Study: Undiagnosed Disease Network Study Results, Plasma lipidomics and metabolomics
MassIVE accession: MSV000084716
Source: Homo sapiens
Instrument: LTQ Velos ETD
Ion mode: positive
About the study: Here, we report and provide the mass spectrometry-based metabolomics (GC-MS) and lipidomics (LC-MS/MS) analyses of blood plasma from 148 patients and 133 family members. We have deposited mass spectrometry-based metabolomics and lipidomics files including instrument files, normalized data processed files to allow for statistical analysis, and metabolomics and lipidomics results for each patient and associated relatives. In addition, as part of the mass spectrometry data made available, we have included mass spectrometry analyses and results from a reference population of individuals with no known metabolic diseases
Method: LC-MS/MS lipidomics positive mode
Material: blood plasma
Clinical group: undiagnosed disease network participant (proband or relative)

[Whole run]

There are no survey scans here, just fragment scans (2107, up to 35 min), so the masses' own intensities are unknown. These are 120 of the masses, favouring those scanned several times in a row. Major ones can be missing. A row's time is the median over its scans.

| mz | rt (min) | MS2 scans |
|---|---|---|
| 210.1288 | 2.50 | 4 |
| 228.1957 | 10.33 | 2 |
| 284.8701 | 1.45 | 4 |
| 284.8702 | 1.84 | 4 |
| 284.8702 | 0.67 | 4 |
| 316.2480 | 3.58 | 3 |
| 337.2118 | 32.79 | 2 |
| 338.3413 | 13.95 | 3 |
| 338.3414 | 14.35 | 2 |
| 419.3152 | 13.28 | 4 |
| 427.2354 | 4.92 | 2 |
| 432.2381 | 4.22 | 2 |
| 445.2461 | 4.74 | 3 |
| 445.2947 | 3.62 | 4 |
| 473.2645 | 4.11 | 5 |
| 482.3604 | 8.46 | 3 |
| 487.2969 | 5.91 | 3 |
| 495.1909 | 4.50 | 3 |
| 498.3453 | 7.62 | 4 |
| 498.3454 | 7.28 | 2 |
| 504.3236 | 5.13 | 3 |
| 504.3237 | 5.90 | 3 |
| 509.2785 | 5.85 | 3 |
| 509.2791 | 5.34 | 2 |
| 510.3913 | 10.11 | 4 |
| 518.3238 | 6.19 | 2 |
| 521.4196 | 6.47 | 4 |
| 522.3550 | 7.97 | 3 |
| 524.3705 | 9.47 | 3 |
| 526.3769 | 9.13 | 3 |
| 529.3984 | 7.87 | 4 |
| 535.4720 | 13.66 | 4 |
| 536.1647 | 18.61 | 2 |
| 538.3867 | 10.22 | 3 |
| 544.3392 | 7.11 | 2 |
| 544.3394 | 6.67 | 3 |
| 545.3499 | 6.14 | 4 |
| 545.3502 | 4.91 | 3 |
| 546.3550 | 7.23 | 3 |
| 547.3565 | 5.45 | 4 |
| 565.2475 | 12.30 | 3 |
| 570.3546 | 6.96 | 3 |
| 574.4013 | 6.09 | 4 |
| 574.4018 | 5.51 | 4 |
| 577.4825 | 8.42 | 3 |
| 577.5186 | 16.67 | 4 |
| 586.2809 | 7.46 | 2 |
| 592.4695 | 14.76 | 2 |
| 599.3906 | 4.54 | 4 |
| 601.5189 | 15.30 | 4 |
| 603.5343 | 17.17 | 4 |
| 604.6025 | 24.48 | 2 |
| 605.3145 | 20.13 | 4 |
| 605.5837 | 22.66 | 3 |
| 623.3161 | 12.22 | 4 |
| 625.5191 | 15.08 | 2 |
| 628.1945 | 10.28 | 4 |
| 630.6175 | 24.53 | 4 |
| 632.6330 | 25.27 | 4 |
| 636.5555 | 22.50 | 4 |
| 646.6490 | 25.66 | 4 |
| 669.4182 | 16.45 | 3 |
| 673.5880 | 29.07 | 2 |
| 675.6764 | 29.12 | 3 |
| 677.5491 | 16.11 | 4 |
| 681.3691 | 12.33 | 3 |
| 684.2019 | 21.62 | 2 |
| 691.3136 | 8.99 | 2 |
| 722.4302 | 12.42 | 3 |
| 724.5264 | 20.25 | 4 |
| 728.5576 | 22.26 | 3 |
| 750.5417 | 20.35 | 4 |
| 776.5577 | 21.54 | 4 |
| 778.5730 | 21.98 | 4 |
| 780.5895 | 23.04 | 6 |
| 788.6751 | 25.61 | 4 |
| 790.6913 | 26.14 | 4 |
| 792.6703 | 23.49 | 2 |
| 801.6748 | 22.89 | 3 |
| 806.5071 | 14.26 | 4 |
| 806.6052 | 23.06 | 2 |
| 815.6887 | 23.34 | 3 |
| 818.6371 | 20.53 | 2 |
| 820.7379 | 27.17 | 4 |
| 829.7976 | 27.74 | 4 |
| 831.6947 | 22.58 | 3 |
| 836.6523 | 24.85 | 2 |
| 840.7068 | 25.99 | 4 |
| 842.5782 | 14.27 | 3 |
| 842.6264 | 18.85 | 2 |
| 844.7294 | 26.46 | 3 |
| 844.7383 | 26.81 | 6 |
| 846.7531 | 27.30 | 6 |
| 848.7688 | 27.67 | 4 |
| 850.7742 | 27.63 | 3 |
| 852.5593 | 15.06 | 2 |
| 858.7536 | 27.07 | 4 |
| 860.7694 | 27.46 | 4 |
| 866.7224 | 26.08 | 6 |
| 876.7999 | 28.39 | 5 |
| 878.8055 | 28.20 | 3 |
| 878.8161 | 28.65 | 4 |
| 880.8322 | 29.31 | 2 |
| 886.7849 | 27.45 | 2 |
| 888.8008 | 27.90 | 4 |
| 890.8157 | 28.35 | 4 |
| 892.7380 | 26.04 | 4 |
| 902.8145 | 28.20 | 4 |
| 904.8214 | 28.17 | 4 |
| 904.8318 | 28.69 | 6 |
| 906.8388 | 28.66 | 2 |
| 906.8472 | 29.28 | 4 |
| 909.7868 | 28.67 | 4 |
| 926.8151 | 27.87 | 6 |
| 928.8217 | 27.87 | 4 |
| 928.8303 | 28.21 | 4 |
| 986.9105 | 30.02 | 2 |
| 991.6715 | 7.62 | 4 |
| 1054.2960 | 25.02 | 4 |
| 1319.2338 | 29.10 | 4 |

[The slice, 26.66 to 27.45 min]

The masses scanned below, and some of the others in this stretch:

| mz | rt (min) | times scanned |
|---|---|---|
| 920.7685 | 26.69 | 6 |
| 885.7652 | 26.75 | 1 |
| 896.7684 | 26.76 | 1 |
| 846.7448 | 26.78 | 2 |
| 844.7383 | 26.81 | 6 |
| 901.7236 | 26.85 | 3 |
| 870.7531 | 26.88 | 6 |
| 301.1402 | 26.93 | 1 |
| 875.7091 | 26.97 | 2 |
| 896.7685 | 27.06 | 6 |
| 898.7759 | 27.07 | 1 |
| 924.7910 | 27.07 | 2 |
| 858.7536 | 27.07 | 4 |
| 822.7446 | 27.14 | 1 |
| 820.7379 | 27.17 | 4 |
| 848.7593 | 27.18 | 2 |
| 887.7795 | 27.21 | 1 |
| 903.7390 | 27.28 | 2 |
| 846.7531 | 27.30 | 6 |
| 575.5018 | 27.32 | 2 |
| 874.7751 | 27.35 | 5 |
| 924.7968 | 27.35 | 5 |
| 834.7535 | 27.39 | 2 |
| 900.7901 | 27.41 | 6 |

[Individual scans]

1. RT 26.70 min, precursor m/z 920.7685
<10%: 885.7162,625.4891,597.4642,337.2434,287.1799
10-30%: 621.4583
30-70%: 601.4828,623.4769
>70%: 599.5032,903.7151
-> Best ion formula, uncertain: C59H102NO6+.
Fragment ions: m/z 599.5032 C39H67O4+; m/z 601.4828 C38H65O5+

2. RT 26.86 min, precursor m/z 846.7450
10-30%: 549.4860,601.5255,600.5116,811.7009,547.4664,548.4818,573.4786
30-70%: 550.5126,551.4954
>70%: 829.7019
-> Composition C53H98NO6+; not identified further. What was isolated is the M+2 isotope of that ion.

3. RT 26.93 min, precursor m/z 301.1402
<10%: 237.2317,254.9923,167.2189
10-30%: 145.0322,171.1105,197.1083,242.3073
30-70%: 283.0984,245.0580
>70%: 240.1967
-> Composition C16H22NaO4+; not identified further. Another ion of the same compound would help confirm this. Some main peaks are unassigned, so the spectrum may be mixed.

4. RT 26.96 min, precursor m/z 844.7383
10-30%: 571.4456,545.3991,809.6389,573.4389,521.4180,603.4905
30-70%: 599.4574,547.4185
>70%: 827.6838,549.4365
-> Best ion formula, uncertain: C53H98NO6+. Some main peaks are unassigned, so the spectrum may be mixed.

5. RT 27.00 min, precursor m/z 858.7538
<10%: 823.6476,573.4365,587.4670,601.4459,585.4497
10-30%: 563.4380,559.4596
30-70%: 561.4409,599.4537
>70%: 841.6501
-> Composition C54H100NO6+; not identified further. A better scan would help confirm this. Some main peaks are unassigned, so the spectrum may be mixed.

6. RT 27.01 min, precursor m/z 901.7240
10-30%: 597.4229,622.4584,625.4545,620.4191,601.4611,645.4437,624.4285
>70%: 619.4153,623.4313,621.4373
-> Composition C57H98NaO6+; not identified further. A better scan would help confirm this.

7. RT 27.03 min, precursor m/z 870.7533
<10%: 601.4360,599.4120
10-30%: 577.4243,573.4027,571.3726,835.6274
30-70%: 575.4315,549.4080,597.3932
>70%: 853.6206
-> Best ion formula, uncertain: C55H100NO6+. Some main peaks are unassigned, so the spectrum may be mixed.

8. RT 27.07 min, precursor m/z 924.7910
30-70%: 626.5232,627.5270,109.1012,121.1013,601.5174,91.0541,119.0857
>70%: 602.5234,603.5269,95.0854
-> Composition C59H104NO6+; not identified further. Class: Glycerolipids. What was isolated is the M+2 isotope of that ion.

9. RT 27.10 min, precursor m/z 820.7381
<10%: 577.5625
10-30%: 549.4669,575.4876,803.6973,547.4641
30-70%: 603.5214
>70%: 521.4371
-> Best ion formula, uncertain: C51H98NO6+. Some main peaks are unassigned, so the spectrum may be mixed.

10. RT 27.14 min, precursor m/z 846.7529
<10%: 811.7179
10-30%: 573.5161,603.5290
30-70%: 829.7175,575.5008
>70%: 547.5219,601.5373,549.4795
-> Composition C53H100NO6+; not identified further.

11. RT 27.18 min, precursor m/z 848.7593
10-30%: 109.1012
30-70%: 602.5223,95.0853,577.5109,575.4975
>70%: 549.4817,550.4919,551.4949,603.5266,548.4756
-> Best ion formula, uncertain: C53H100NO6+. What was isolated is the M+2 isotope of that ion.

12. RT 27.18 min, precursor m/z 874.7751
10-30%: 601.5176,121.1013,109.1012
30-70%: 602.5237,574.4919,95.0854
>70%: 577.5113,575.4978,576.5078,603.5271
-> Best ion formula, uncertain: C55H102NO6+. What was isolated is the M+2 isotope of that ion.

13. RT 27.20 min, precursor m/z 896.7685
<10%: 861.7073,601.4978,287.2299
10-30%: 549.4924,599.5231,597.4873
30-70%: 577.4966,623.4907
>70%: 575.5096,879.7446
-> Composition C57H102NO6+; not identified further. Class: Glycerolipids.
Fragment ions: m/z 549.4924 C38H63NO+•; m/z 577.4966 C40H65O2+; m/z 597.4873 C39H65O4+; m/z 599.5231 C36H71O6+; m/z 623.4907 C40H65NO4+•; m/z 879.7446 C57H99O6+

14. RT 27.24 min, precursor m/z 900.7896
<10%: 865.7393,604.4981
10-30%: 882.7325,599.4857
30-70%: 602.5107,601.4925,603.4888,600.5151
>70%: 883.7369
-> Composition C57H104NO6+; not identified further. What was isolated is the M+2 isotope of that ion.

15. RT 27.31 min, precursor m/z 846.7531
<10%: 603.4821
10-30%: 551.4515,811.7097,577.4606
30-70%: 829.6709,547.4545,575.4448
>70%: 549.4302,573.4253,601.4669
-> Composition C53H100NO6+; not identified further. A better scan would help confirm this. Some main peaks are unassigned, so the spectrum may be mixed.

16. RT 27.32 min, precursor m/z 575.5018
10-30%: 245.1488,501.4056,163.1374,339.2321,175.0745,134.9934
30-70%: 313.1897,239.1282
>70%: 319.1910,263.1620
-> Composition C37H67O4+; not identified further. A better scan would help confirm this. Some main peaks are unassigned, so the spectrum may be mixed.

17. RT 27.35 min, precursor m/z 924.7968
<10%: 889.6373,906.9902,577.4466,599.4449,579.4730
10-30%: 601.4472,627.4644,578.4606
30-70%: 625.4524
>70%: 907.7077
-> Best ion formula, uncertain: C59H106NO6+. A better scan would help confirm this. Some main peaks are unassigned, so the spectrum may be mixed.

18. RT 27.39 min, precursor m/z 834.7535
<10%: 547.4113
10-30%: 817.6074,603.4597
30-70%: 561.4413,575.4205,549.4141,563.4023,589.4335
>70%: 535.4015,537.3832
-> Composition C52H100NO6+; not identified further. A better scan would help confirm this. Some main peaks are unassigned, so the spectrum may be mixed.

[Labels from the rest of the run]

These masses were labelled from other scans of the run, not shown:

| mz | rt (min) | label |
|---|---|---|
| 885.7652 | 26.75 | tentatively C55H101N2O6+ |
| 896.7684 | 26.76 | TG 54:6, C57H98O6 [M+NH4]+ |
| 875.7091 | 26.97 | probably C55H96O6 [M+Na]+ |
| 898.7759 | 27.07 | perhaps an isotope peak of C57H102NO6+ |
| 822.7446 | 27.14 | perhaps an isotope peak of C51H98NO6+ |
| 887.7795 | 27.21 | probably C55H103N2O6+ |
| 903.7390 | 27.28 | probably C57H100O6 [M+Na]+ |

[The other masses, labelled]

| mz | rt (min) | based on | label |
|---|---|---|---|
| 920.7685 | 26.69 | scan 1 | tentatively C59H102NO6+ |
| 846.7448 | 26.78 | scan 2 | perhaps an isotope peak of C53H98NO6+ |
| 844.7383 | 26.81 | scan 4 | tentatively C53H98NO6+ (the spectrum may be mixed) |
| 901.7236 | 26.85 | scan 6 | probably C57H98NaO6+ |
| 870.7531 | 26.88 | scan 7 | tentatively C55H100NO6+ (the spectrum may be mixed) |
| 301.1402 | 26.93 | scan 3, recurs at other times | probably C16H22NaO4+ (the spectrum may be mixed) (perhaps background, or a peak's tail) |
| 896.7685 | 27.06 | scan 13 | C57H102NO6+ |
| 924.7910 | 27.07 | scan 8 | perhaps an isotope peak of C59H104NO6+ |
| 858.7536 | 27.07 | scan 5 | probably C54H100NO6+ (the spectrum may be mixed) |
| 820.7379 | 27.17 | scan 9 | tentatively C51H98NO6+ (the spectrum may be mixed) |
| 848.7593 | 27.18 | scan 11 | perhaps an isotope peak of C53H100NO6+ |
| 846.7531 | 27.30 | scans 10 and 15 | probably C53H100NO6+ |
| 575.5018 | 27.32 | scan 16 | probably C37H67O4+ (the spectrum may be mixed) |
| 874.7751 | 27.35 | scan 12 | perhaps an isotope peak of C55H102NO6+ |
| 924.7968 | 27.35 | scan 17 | tentatively C59H106NO6+ (the spectrum may be mixed) |
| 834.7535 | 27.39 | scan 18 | probably C52H100NO6+ (the spectrum may be mixed) |
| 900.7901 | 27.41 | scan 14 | perhaps an isotope peak of C57H104NO6+ |